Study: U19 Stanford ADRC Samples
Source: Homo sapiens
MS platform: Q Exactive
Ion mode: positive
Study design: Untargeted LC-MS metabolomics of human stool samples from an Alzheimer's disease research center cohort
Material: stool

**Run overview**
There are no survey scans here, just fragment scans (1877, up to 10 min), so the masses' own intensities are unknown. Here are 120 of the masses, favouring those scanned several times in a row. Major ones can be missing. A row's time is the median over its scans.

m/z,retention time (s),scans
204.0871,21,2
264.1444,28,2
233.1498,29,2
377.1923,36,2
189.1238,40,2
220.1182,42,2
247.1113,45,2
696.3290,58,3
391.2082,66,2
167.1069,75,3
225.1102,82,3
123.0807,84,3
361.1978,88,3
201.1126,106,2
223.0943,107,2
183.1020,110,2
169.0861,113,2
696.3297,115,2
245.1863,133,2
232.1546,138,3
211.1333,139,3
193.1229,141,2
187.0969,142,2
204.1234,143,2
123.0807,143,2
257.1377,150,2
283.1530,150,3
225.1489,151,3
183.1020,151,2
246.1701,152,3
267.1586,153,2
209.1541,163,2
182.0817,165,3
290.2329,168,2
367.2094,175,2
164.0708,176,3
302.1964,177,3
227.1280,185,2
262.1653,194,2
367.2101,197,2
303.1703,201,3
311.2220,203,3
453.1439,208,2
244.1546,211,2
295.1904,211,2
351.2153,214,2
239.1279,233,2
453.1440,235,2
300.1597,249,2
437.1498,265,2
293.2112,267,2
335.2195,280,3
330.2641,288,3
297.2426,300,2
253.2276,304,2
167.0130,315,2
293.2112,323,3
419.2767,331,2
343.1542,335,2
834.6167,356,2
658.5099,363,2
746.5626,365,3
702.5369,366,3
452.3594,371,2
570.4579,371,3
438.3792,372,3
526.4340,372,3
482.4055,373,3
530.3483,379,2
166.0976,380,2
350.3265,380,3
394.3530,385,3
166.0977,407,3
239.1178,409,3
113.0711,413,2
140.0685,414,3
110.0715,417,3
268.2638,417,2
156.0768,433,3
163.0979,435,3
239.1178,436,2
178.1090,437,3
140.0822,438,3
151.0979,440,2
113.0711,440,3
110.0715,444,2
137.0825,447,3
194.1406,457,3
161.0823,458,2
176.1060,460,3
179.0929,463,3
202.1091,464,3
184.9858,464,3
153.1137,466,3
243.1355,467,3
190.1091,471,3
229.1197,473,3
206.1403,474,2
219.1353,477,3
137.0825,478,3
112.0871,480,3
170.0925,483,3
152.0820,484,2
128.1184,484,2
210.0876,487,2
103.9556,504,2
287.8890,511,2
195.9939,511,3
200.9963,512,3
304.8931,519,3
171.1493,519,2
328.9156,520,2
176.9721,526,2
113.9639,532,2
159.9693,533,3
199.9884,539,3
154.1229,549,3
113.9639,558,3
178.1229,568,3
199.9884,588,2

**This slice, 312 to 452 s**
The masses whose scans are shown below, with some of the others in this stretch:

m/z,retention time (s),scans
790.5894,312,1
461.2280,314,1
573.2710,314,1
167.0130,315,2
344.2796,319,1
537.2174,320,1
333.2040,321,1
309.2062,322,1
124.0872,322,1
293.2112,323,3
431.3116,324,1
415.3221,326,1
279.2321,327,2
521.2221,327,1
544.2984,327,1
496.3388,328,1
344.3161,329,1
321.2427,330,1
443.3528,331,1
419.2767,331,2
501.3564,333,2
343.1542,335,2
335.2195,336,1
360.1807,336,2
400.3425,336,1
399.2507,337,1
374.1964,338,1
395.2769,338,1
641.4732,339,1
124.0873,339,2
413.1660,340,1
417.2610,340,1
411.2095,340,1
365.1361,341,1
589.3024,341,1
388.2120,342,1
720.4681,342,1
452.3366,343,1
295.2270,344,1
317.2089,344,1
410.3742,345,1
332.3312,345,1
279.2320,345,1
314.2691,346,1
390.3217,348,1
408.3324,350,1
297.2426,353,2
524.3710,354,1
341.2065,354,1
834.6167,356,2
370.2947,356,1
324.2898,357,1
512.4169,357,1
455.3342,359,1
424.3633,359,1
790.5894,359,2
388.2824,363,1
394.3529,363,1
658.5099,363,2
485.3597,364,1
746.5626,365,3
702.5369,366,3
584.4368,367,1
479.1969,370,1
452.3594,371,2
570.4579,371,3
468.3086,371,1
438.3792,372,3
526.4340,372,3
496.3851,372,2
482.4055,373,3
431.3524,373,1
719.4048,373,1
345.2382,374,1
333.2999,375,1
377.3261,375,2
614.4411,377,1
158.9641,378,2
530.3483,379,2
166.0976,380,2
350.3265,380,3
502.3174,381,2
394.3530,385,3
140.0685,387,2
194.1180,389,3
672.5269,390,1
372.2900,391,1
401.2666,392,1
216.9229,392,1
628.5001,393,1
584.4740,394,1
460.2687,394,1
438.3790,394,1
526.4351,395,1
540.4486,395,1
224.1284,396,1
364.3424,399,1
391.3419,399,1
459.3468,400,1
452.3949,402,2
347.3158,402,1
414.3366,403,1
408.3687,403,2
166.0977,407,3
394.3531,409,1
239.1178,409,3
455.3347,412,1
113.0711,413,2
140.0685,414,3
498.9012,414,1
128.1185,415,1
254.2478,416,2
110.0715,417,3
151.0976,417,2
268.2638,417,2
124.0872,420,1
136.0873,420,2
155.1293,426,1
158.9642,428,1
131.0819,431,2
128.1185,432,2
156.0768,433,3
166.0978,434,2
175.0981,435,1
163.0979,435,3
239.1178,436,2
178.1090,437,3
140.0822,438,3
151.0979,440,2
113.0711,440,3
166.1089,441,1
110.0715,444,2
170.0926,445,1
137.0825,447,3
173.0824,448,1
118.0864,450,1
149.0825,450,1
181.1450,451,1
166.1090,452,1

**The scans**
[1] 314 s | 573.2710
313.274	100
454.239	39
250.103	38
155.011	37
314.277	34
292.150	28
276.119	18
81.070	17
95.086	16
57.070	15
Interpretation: Fragments with one fitting formula: 95.086 C7H11+, 81.070 C6H9+, 57.070 C4H9+.

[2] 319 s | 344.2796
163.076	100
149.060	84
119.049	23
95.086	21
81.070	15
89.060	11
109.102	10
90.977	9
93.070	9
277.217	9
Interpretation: Ion formula C19H38NO4+; adduct and structure open. Confidence 0.99.
Peak formulas, by exact mass: 277.217 C18H29O2+ | 163.076 C10H11O2+ | 149.060 C9H9O2+ | 119.049 C8H7O+ | 109.102 C8H13+ | 95.086 C7H11+ | 93.070 C7H9+ | 81.070 C6H9+

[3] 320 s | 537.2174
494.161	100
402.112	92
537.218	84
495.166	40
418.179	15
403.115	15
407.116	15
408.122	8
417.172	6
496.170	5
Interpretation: Likely formula C31H31FN2O4 ([M+Na]+, ion C31H31FN2NaO4+). This ion alone may not settle the call. Confidence 0.71.
Peak formulas, by exact mass: 537.218 C31H31FN2NaO4+ precursor | 494.161 C28H24FN2NaO4+• | 408.122 C24H19NNaO4+

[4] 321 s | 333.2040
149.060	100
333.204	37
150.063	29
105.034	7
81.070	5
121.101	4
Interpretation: Ion formula C18H30NaO4+; adduct and structure open. This ion alone may not settle the call. Confidence 0.97.
Peak formulas, by exact mass: 333.204 C18H30NaO4+ precursor | 149.060 C9H9O2+ | 121.101 C9H13+ | 105.034 C7H5O+ | 81.070 C6H9+

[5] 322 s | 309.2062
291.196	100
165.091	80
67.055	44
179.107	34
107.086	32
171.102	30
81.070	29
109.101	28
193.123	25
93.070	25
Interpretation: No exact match. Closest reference: FA 18:4;O ([M+H]+ 293.2111), shifted by +15.9949 (+O). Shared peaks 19, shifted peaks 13. Formula C18H28O4, [M+H]+. The link is tentative.
Peak formulas, by exact mass: 291.196 C18H27O3+ (H2O lost) | 193.123 C12H17O2+ | 179.107 C11H15O2+ | 171.102 C9H15O3+ | 165.091 C10H13O2+ | 109.101 C8H13+ | 107.086 C8H11+ | 93.070 C7H9+ | 81.070 C6H9+ | 67.055 C5H7+

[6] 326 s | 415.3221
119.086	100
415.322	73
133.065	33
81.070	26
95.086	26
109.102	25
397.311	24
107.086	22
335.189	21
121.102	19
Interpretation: Tentative composition C27H43O3+. Confidence 0.86.
Peak formulas, by exact mass: 415.322 C27H43O3+ precursor | 397.311 C27H41O2+ (H2O lost) | 133.065 C9H9O+ | 121.102 C9H13+ | 119.086 C9H11+ | 109.102 C8H13+ | 107.086 C8H11+ | 95.086 C7H11+ | 81.070 C6H9+

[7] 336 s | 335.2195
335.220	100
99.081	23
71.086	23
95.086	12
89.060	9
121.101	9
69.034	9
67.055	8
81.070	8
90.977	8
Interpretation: Ion formula C18H32NaO4+; adduct and structure open. This ion alone may not settle the call. Confidence 0.97.
Peak formulas, by exact mass: 335.220 C18H32NaO4+ precursor | 121.101 C9H13+ | 99.081 C6H11O+ | 95.086 C7H11+ | 81.070 C6H9+ | 71.086 C5H11+ | 69.034 C4H5O+ | 67.055 C5H7+

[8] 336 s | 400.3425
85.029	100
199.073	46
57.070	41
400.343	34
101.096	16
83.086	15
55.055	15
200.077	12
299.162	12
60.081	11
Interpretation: Level 3: CAR 16:0 | C23H45NO4 | [M+H]+.
Peak formulas, by exact mass: 400.343 C23H46NO4+ precursor | 101.096 C6H13O+ | 85.029 C4H5O2+ | 83.086 C6H11+ | 60.081 C3H10N+ | 57.070 C4H9+ | 55.055 C4H7+

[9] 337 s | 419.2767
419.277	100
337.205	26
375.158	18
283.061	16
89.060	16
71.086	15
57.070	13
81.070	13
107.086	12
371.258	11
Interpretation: Tentative composition C23H40NaO5+. This scan alone may not settle the call.

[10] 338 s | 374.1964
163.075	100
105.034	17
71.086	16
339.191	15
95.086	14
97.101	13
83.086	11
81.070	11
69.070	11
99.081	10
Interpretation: Tentative composition C21H28NO5+. Confidence 0.89.
Peak formulas, by exact mass: 163.075 C10H11O2+ | 105.034 C7H5O+ | 99.081 C6H11O+ | 97.101 C7H13+ | 95.086 C7H11+ | 83.086 C6H11+ | 81.070 C6H9+ | 71.086 C5H11+ | 69.070 C5H9+

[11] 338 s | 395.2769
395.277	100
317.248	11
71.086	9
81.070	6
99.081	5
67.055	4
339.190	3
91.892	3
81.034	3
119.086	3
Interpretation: Likely formula C21H40O5 ([M+Na]+, ion C21H40NaO5+). This ion alone may not settle the call. Confidence 0.73.
Peak formulas, by exact mass: 395.277 C21H40NaO5+ precursor | 317.248 C21H33O2+ | 119.086 C9H11+ | 99.081 C6H11O+ | 81.070 C6H9+ | 81.034 C5H5O+ | 71.086 C5H11+ | 67.055 C5H7+

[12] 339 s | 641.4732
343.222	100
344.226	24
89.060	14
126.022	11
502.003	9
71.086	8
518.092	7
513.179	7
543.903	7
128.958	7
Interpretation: Fragments with one fitting formula: 89.060 C4H9O2+, 71.086 C5H11+.

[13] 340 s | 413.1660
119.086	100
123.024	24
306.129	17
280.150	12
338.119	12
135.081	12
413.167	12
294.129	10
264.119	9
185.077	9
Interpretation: Fragments with one fitting formula: 135.081 C9H11O+, 119.086 C9H11+.

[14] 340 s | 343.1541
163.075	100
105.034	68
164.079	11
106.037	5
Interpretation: [M+H]+ of C20H22O5; best candidate, uncertain: Di(propylene glycol) dibenzoate, CC(COCC(C)OC(=O)c1ccccc1)OC(=O)c1ccccc1. Confidence 0.61.
Peak formulas, by exact mass: 163.075 C10H11O2+ | 105.034 C7H5O+
Candidates for C20H22O5 [M+H]+, with the chance of each: Di(propylene glycol) dibenzoate, CC(COCC(C)OC(=O)c1ccccc1)OC(=O)c1ccccc1 0.61 | 2-(2-benzoyloxypropoxy)propyl benzoate, CC(COC(=O)c1ccccc1)OCC(C)OC(=O)c1ccccc1 0.11 | 3-(3-benzoyloxypropoxy)propyl benzoate, O=C(OCCCOCCCOC(=O)c1ccccc1)c1ccccc1 0.10 | 2-(1-benzoyloxypropan-2-yloxy)propyl benzoate, CC(COC(=O)c1ccccc1)OC(C)COC(=O)c1ccccc1 0.09 | other 0.09

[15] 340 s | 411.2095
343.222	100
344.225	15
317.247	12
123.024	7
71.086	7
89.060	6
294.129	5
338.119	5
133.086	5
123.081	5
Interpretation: Fragments with one fitting formula: 89.060 C4H9O2+, 71.086 C5H11+.

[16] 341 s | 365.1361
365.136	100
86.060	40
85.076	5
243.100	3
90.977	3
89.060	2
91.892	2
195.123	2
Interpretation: Likely formula C20H22O5 ([M+Na]+, ion C20H22NaO5+).

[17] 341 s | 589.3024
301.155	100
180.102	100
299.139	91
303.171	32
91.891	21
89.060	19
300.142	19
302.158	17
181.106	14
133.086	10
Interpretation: Likely formula C33H40N4O6 ([M+H]+, ion C33H41N4O6+). Confidence 0.94.
Peak formulas, by exact mass: 303.171 C17H23N2O3+ | 301.155 C17H21N2O3+ | 299.139 C17H19N2O3+ | 180.102 C10H14NO2+

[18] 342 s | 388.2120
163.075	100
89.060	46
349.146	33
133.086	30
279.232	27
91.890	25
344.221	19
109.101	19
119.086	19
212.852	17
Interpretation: Tentative composition C22H30NO5+. Confidence 0.80.
Peak formulas, by exact mass: 163.075 C10H11O2+ | 119.086 C9H11+ | 109.101 C8H13+

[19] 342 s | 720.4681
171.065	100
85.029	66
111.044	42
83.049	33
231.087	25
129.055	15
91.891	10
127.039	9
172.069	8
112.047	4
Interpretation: Tentative formulas, best first: C40H66NO10+ 0.68. Assuming C40H66NO10+: fragment formulas: 231.087 C10H15O6+, 171.065 C8H11O4+, 129.055 C6H9O3+, 127.039 C6H7O3+, 111.044 C6H7O2+, 85.029 C4H5O2+, 83.049 C5H7O+.

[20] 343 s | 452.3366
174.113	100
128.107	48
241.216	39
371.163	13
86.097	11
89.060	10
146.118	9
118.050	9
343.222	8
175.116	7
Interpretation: Tentative composition C26H46NO5+. This scan alone may not settle the call. Confidence 0.72.
Peak formulas, by exact mass: 241.216 C15H29O2+ | 174.113 C8H16NO3+

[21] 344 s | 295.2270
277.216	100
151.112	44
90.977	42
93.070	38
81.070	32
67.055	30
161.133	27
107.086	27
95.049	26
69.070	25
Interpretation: Likely formula C18H30O3 ([M+H]+, ion C18H31O3+). Confidence 0.99. Likely class: Fatty Acyls.
Peak formulas, by exact mass: 277.216 C18H29O2+ (H2O lost) | 161.133 C12H17+ | 151.112 C10H15O+ | 107.086 C8H11+ | 95.049 C6H7O+ | 93.070 C7H9+ | 81.070 C6H9+ | 69.070 C5H9+ | 67.055 C5H7+

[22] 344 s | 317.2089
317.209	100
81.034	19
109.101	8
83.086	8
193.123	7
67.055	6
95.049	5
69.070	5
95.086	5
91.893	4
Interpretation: Appears at about the same time as scan 21, and the two masses fit one molecule, C18H30O3, as [M+H]+ there and [M+Na]+ here. A weak lead: FA 18:3;O, C18H30O3, [M+Na]+. This ion alone may not settle the call. Confidence 0.52.
Peak formulas, by exact mass: 317.209 C18H30NaO3+ precursor | 193.123 C12H17O2+ | 109.101 C8H13+ | 95.086 C7H11+ | 95.049 C6H7O+ | 83.086 C6H11+ | 81.034 C5H5O+ | 69.070 C5H9+ | 67.055 C5H7+

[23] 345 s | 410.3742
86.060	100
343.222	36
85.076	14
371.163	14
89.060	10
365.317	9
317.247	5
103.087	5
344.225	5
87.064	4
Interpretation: Fragments with one fitting formula: 89.060 C4H9O2+, 86.060 C4H8NO+, 85.076 C4H9N2+.

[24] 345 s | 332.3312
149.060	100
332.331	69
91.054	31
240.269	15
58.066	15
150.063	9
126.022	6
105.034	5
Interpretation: Ion formula C23H42N+; adduct and structure open.

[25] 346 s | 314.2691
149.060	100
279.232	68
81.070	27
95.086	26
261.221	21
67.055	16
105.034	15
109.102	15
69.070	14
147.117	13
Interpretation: Ion formula C18H36NO3+; adduct and structure open. Confidence 1.00.
Peak formulas, by exact mass: 279.232 C18H31O2+ (H2O + NH3 lost) | 261.221 C18H29O+ (2 H2O + NH3 lost) | 147.117 C11H15+ | 109.102 C8H13+ | 105.034 C7H5O+ | 95.086 C7H11+ | 81.070 C6H9+ | 69.070 C5H9+ | 67.055 C5H7+

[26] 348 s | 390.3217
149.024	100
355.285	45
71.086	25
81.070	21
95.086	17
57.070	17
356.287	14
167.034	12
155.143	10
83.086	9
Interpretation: Likely formula C21H40O5 ([M+NH4]+, ion C21H44NO5+). Confidence 0.97.
Peak formulas, by exact mass: 355.285 C21H39O4+ (H2O + NH3 lost) | 155.143 C10H19O+ | 95.086 C7H11+ | 83.086 C6H11+ | 81.070 C6H9+ | 71.086 C5H11+ | 57.070 C4H9+

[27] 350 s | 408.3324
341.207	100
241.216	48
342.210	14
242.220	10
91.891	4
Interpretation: Likely formula C21H42O6 ([M+NH4]+, ion C21H46NO6+). Some main peaks are unassigned, so the spectrum may be mixed.

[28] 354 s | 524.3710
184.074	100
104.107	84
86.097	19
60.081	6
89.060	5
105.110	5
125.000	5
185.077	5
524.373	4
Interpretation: Level 3: LPC 18:0 | C26H54NO7P | [M+H]+.
Peak formulas, by exact mass: 524.373 C26H55NO7P+ precursor | 184.074 C5H15NO4P+ | 125.000 C2H6O4P+ | 104.107 C5H14NO+ | 86.097 C5H12N+ | 60.081 C3H10N+

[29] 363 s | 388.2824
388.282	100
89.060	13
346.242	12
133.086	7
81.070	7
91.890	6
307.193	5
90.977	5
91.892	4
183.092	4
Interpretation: Fragments with one fitting formula: 133.086 C6H13O3+, 89.060 C4H9O2+, 81.070 C6H9+. Commonly read as 133.086 (polyethylene glycol unit), 89.060 (polyethylene glycol unit), though other structures fit.

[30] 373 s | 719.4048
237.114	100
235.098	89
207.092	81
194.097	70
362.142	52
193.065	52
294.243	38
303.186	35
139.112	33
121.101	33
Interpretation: Fragments with one fitting formula: 139.112 C9H15O+, 121.101 C9H13+.

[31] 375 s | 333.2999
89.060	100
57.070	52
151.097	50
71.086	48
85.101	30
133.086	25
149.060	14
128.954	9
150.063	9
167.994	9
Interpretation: [M+H]+ of C19H40O4; a weak lead is 2-[2-(2-tridecoxyethoxy)ethoxy]ethanol, CCCCCCCCCCCCCOCCOCCOCCO or something close to it. Confidence 0.63.
Peak formulas, by exact mass: 151.097 C6H15O4+ | 85.101 C6H13+ | 71.086 C5H11+ | 57.070 C4H9+

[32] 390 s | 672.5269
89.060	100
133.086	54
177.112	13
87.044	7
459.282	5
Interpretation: Likely formula C34H70O11 ([M+NH4]+, ion C34H74NO11+). Confidence 0.90. Likely class: Organooxygen compounds.
Peak formulas, by exact mass: 459.282 C20H43O11+ | 177.112 C8H17O4+ | 133.086 C6H13O3+ | 89.060 C4H9O2+ | 87.044 C4H7O2+
Candidates for C34H70O11 [M+NH4]+, with the chance of each: CCCCCCCCCCCCCCOCCOCCOCCOCCOCCOCCOCCOCCOCCOCCO 0.28 | CCCCCCCCCCCCC(C)OCCOCCOCCOCCOCCOCCOCCOCCOCCOCCO (in silico) 0.05 | other 0.67

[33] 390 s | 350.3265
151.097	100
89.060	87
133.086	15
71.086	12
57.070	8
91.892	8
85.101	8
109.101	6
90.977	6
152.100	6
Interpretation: This mass peaks at the same time as that of scan 31, and the two masses fit one molecule, C19H40O4, as [M+H]+ there and [M+NH4]+ here. [M+NH4]+ of C19H40O4; a weak lead is 2-[2-(2-tridecoxyethoxy)ethoxy]ethanol, CCCCCCCCCCCCCOCCOCCOCCO or something close to it. Confidence 0.56.
Peak formulas, by exact mass: 151.097 C6H15O4+ | 109.101 C8H13+ | 85.101 C6H13+ | 71.086 C5H11+ | 57.070 C4H9+

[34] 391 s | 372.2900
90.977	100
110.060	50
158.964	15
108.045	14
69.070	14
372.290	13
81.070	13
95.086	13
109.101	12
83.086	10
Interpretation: Tentative composition C24H38NO2+. This ion alone may not settle the call. Confidence 0.67.
Peak formulas, by exact mass: 372.290 C24H38NO2+ precursor | 110.060 C6H8NO+ | 109.101 C8H13+ | 108.045 C6H6NO+ | 95.086 C7H11+ | 83.086 C6H11+ | 81.070 C6H9+ | 69.070 C5H9+

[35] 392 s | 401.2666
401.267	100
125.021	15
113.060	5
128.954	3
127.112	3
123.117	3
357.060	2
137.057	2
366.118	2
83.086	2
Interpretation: Tentative composition C23H38NaO4+. Confidence 0.72.
Peak formulas, by exact mass: 401.267 C23H38NaO4+ precursor | 137.057 C6H10NaO2+ | 127.112 C8H15O+ | 125.021 C4H6NaO3+ | 123.117 C9H15+ | 113.060 C6H9O2+ | 83.086 C6H11+
Candidates for C23H38O4 [M+Na]+, with the chance of each: CCCCCCCCCCCCCCCCC1=C(O)C(=O)C=C(OC)C1=O 0.11 | 4,5-dimethoxy-3-pentadecylcyclohexa-3,5-diene-1,2-dione, CCCCCCCCCCCCCCCC1=C(OC)C(OC)=CC(=O)C1=O 0.07 | 2,5-dimethoxy-3-pentadecylcyclohexa-2,5-diene-1,4-dione, CCCCCCCCCCCCCCCC1=C(OC)C(=O)C=C(OC)C1=O 0.06 | 2-(Heptadecyl)-3,6-dihydroxy-1,4-benzoquinone, CCCCCCCCCCCCCCCCCC1=C(O)C(=O)C=C(O)C1=O 0.03 | other 0.73

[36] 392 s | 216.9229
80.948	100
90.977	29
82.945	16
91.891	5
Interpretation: Probably not a sample metabolite as such: salt cluster ion, C2O2ClF3Na3+. Confidence 0.97.

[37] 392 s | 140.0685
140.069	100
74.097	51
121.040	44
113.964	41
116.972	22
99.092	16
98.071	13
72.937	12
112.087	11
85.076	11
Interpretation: Fragments with one fitting formula: 98.071 C4H8N3+.

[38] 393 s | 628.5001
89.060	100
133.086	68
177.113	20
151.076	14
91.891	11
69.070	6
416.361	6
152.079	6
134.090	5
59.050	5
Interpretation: [M+NH4]+ of C32H66O10; a weak lead is CCCCCCCCCCCCCCOCCOCCOCCOCCOCCOCCOCCOCCOCCO or something close to it. Confidence 0.62.
Peak formulas, by exact mass: 177.113 C8H17O4+ | 151.076 C9H11O2+ | 133.086 C6H13O3+ | 89.060 C4H9O2+ | 69.070 C5H9+ | 59.050 C3H7O+

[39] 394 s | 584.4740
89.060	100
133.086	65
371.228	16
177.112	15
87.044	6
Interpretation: [M+NH4]+ of C30H62O9; a weak lead is CCCCCCCCCCCCCCOCCOCCOCCOCCOCCOCCOCCOCCO or something close to it. Confidence 0.59. Likely class: Organooxygen compounds.
Peak formulas, by exact mass: 371.228 C16H35O9+ | 177.112 C8H17O4+ | 133.086 C6H13O3+ | 89.060 C4H9O2+ | 87.044 C4H7O2+

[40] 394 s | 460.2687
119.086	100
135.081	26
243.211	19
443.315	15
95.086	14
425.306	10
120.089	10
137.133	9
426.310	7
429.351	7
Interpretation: Ion formula C26H38NO6+; adduct and structure open. This scan alone may not settle the call. Confidence 0.94.
Peak formulas, by exact mass: 243.211 C18H27+ | 137.133 C10H17+ | 135.081 C9H11O+ | 119.086 C9H11+ | 95.086 C7H11+

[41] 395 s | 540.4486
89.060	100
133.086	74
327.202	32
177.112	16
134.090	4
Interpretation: [M+NH4]+ of C28H58O8; a weak lead is CCCCCCCCCCCCCCOCCOCCOCCOCCOCCOCCOCCO or something close to it. Confidence 0.60.
Peak formulas, by exact mass: 327.202 C14H31O8+

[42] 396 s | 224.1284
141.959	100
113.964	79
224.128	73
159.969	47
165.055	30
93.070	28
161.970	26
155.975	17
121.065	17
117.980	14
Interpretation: Ion formula C12H18NO3+; adduct and structure open. This scan alone may not settle the call. Some main peaks are unassigned, so the spectrum may be mixed.

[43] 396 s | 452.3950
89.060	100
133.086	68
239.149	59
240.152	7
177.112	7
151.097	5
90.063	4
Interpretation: [M+NH4]+ of C24H50O6; probably CCCCCCCCCCCCCCOCCOCCOCCOCCOCCO or a near isomer. Confidence 0.75.
Peak formulas, by exact mass: 239.149 C10H23O6+ | 151.097 C6H15O4+

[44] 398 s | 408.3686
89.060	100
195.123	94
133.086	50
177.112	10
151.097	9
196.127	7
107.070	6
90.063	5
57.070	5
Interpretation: [M+NH4]+ of C22H46O5; a weak lead is 2-[2-[2-(2-tetradecoxyethoxy)ethoxy]ethoxy]ethanol, CCCCCCCCCCCCCCOCCOCCOCCOCCO or something close to it. Confidence 0.64.
Peak formulas, by exact mass: 195.123 C8H19O5+ | 151.097 C6H15O4+ | 107.070 C4H11O3+ | 57.070 C4H9+

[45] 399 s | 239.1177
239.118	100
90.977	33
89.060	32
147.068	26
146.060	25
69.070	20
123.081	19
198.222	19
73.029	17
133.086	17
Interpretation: Tentative composition C15H15N2O+. This spectrum alone may not be enough to confirm it.

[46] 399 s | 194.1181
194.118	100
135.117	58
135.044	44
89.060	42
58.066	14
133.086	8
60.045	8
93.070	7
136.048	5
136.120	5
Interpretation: Tentative composition C11H16NO2+. Confidence 0.80.
Peak formulas, by exact mass: 194.118 C11H16NO2+ precursor | 135.117 C10H15+ (CHNO2 lost) | 135.044 C8H7O2+ (C3H9N lost) | 93.070 C7H9+ | 60.045 C2H6NO+ | 58.066 C3H8N+

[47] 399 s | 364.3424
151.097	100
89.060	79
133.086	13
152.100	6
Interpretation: [M+NH4]+ of C20H42O4; a weak lead is 2-[2-(2-tetradecoxyethoxy)ethoxy]ethanol, CCCCCCCCCCCCCCOCCOCCOCCO or something close to it. Confidence 0.59.
Peak formulas, by exact mass: 151.097 C6H15O4+

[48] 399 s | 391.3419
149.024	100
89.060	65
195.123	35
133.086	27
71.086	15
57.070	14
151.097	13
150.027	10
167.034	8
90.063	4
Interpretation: Elutes with scan 44, and together they fit one molecule, C22H46O5, as [M+NH4]+ there and [M+H]+ here. The ion is then C22H47O5+.
Peak formulas, by exact mass: 195.123 C8H19O5+ | 151.097 C6H15O4+ | 71.086 C5H11+ | 57.070 C4H9+

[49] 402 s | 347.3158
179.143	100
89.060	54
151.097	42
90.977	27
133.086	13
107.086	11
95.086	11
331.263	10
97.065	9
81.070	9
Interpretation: Comes out with scan 47, and the two masses fit one molecule, C20H42O4, as [M+NH4]+ there and [M+H]+ here. [M+H]+ of C20H42O4; a weak lead is 2-[2-(2-tetradecoxyethoxy)ethoxy]ethanol, CCCCCCCCCCCCCCOCCOCCOCCO or something close to it. Confidence 0.65.
Peak formulas, by exact mass: 179.143 C12H19O+ | 151.097 C6H15O4+ | 107.086 C8H11+ | 97.065 C6H9O+ | 95.086 C7H11+ | 81.070 C6H9+

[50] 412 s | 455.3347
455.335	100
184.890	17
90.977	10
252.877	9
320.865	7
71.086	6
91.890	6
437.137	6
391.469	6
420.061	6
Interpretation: Fragments with one fitting formula: 71.086 C5H11+.

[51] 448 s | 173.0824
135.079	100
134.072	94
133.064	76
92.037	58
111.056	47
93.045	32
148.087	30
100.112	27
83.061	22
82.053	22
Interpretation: Likely formula C9H8N4 ([M+H]+, ion C9H9N4+). This scan alone may not settle the call. Confidence 0.79.
Peak formulas, by exact mass: 134.072 C7H8N3+ (C2HN lost) | 133.064 C7H7N3+• | 93.045 C5H5N2+ (C4H4N2 lost) | 92.037 C5H4N2+•

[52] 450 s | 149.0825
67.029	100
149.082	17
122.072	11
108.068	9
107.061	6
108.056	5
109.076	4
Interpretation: Likely formula C7H8N4 ([M+H]+, ion C7H9N4+). Confidence 0.80.
Peak formulas, by exact mass: 149.082 C7H9N4+ precursor | 122.072 C6H8N3+ (HCN lost) | 109.076 C6H9N2+ (CN2 lost) | 108.056 C5H6N3+ (C2H3N lost) | 107.061 C6H7N2+ (CH2N2 lost) | 67.029 C3H3N2+ (C4H6N2 lost)
Candidates for C7H8N4 [M+H]+, with the chance of each: (2,6-dimethylpyrimidin-4-yl)cyanamide, Cc1cc(NC#N)nc(C)n1 0.23 | (4,6-Dimethylpyrimidin-2-yl)cyanamide, Cc1cc(C)nc(NC#N)n1 0.14 | 5,7-dimethyl-[1,2,4]triazolo[1,5-a]pyrimidine, Cc1cc(C)n2ncnc2n1 0.10 | other 0.53

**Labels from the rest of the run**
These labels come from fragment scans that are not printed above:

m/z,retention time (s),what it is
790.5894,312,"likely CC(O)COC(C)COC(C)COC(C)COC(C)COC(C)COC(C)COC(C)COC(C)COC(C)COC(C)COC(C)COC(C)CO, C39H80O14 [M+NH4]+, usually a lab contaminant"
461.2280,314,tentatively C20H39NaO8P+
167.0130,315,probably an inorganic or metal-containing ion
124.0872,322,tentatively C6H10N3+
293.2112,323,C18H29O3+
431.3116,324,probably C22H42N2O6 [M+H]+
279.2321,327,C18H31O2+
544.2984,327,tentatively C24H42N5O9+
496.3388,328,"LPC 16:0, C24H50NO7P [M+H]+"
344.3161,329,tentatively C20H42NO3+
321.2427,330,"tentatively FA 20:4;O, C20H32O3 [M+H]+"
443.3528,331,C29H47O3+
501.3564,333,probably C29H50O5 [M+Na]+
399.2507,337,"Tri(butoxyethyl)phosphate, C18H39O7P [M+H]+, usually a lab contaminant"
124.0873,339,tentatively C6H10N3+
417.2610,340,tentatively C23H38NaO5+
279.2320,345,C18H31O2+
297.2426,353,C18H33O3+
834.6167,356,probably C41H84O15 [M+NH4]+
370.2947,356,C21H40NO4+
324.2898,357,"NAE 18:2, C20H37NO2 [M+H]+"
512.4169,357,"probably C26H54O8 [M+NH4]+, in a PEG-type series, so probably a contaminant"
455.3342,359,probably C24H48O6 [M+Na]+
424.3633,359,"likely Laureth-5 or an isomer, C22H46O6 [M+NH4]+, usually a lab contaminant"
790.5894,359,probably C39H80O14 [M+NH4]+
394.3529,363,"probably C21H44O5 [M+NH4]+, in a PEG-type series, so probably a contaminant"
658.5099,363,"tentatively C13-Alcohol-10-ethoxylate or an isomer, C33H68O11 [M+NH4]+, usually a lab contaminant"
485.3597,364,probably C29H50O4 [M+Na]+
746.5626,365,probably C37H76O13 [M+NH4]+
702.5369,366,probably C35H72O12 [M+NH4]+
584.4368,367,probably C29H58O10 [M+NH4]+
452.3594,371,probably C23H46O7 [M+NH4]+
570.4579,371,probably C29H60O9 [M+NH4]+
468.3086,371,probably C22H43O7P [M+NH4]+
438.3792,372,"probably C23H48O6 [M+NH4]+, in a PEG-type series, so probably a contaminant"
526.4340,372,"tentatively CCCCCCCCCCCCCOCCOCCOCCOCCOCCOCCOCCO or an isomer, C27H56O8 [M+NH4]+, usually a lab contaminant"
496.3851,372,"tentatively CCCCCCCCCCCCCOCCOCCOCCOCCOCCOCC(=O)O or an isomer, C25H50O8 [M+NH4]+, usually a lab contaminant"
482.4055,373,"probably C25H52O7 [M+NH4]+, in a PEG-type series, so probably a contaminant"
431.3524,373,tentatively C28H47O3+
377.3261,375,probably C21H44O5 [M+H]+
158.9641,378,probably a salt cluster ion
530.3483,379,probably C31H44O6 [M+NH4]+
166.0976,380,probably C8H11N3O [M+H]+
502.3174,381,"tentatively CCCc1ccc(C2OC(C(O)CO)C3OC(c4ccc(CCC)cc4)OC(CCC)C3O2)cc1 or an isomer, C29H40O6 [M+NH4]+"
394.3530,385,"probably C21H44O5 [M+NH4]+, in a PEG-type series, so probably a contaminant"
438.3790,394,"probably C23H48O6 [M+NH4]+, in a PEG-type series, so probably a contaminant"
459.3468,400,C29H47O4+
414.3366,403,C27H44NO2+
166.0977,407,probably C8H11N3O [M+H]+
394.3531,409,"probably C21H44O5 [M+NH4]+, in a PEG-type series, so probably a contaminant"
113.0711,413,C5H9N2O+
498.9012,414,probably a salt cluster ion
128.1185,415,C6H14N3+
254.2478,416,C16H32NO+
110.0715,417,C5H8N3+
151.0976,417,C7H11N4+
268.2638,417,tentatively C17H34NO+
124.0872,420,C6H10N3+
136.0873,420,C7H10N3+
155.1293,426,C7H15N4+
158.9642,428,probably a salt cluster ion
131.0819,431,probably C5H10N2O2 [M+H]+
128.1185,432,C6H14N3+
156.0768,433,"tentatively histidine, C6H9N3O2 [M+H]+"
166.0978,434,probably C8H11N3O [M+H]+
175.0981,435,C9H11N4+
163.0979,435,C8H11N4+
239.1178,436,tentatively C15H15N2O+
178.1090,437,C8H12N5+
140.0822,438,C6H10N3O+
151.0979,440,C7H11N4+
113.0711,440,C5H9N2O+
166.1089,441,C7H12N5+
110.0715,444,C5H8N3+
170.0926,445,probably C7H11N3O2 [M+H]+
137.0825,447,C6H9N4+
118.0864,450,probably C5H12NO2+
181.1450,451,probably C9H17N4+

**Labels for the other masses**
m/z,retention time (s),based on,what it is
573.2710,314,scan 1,unassigned
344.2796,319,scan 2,C19H38NO4+
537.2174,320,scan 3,probably C31H31FN2O4 [M+Na]+
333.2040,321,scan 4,probably C18H30NaO4+
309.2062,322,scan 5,probably C18H28O4 [M+H]+
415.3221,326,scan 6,tentatively C27H43O3+
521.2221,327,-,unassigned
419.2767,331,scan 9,tentatively C23H40NaO5+
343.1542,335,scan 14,"tentatively Di(propylene glycol) dibenzoate, C20H22O5 [M+H]+, usually a lab contaminant"
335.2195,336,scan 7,probably C18H32NaO4+
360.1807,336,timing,"probably [M+NH4]+ of the molecule that gives 343.1542 (tentatively Di(propylene glycol) dibenzoate), usually a lab contaminant"
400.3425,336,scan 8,"CAR 16:0, C23H45NO4 [M+H]+"
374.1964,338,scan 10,tentatively C21H28NO5+
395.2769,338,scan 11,probably C21H40O5 [M+Na]+
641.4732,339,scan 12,unassigned
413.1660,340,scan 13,unassigned
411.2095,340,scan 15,unassigned
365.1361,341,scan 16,probably C20H22O5 [M+Na]+
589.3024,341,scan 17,probably C33H40N4O6 [M+H]+
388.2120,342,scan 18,tentatively C22H30NO5+
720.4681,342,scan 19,unassigned
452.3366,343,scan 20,tentatively C26H46NO5+
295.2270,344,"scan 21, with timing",probably [M+H]+ of the molecule that gives 317.2089 (tentatively FA 18:3;O)
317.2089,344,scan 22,"tentatively FA 18:3;O, C18H30O3 [M+Na]+"
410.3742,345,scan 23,unassigned
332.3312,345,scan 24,probably C23H42N+
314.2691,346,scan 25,C18H36NO3+
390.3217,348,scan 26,probably C21H40O5 [M+NH4]+
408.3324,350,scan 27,probably C21H42O6 [M+NH4]+ (the spectrum may be mixed)
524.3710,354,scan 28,"LPC 18:0, C26H54NO7P [M+H]+"
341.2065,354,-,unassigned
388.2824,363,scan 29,unassigned
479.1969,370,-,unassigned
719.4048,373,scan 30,unassigned
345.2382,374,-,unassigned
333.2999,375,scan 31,"tentatively 2-[2-(2-tridecoxyethoxy)ethoxy]ethanol or an isomer, C19H40O4 [M+H]+, usually a lab contaminant"
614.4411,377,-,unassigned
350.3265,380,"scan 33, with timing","probably [M+NH4]+ of the molecule that gives 333.2999 (tentatively 2-[2-(2-tridecoxyethoxy)ethoxy]ethanol or an isomer), usually a lab contaminant"
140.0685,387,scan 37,unassigned
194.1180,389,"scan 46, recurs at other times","tentatively C11H16NO2+ (perhaps background, or a peak's tail)"
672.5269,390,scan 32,"probably C34H70O11 [M+NH4]+, in a PEG-type series, so probably a contaminant"
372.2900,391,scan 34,tentatively C24H38NO2+
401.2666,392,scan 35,tentatively C23H38NaO4+
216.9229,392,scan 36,probably a salt cluster ion
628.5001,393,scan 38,"tentatively CCCCCCCCCCCCCCOCCOCCOCCOCCOCCOCCOCCOCCOCCO or an isomer, C32H66O10 [M+NH4]+, usually a lab contaminant"
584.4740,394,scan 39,"tentatively CCCCCCCCCCCCCCOCCOCCOCCOCCOCCOCCOCCOCCO or an isomer, C30H62O9 [M+NH4]+, usually a lab contaminant"
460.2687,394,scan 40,probably C26H38NO6+
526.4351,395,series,"likely an ethoxylated polymer, one of a series with steps of C2H4O"
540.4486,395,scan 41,"tentatively CCCCCCCCCCCCCCOCCOCCOCCOCCOCCOCCOCCO or an isomer, C28H58O8 [M+NH4]+, usually a lab contaminant"
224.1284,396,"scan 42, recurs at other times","probably C12H18NO3+ (the spectrum may be mixed) (perhaps background, or a peak's tail)"
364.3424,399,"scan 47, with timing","probably [M+NH4]+ of the molecule that gives 347.3158 (tentatively 2-[2-(2-tetradecoxyethoxy)ethoxy]ethanol or an isomer), usually a lab contaminant"
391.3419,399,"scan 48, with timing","probably [M+H]+ of the molecule that gives 408.3687 (C22H46O5), usually a lab contaminant"
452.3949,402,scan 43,"likely CCCCCCCCCCCCCCOCCOCCOCCOCCOCCO or an isomer, C24H50O6 [M+NH4]+, usually a lab contaminant"
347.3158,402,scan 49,"tentatively 2-[2-(2-tetradecoxyethoxy)ethoxy]ethanol or an isomer, C20H42O4 [M+H]+, usually a lab contaminant"
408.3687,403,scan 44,"tentatively 2-[2-[2-(2-tetradecoxyethoxy)ethoxy]ethoxy]ethanol or an isomer, C22H46O5 [M+NH4]+, usually a lab contaminant"
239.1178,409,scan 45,tentatively C15H15N2O+
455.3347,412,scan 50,unassigned
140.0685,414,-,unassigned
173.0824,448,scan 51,probably C9H8N4 [M+H]+
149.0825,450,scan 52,probably C7H8N4 [M+H]+
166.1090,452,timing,probably [M+NH4]+ of the molecule that gives 149.0825 (C7H8N4)

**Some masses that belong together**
- At 335 s, 2 masses probably come from one molecule, tentatively Di(propylene glycol) dibenzoate (C20H22O5), usually a lab contaminant: 343.1542 [M+H]+ and 360.1807 [M+NH4]+.
- At 344 s, 2 masses probably come from one molecule, tentatively FA 18:3;O (C18H30O3): 317.2089 [M+Na]+ and 295.2270 [M+H]+.
- At 375 s, 2 masses probably come from one molecule, tentatively 2-[2-(2-tridecoxyethoxy)ethoxy]ethanol or an isomer (C19H40O4), usually a lab contaminant: 333.2999 [M+H]+ and 350.3265 [M+NH4]+.
- At 402 s, 2 masses probably come from one molecule, tentatively 2-[2-(2-tetradecoxyethoxy)ethoxy]ethanol or an isomer (C20H42O4), usually a lab contaminant: 347.3158 [M+H]+ and 364.3424 [M+NH4]+.
- At 403 s, 2 masses probably come from one molecule, tentatively 2-[2-[2-(2-tetradecoxyethoxy)ethoxy]ethoxy]ethanol or an isomer (C22H46O5), usually a lab contaminant: 408.3687 [M+NH4]+ and 391.3419 [M+H]+.
- At 450 s, 2 masses probably come from one molecule, C7H8N4: 149.0825 [M+H]+ and 166.1090 [M+NH4]+.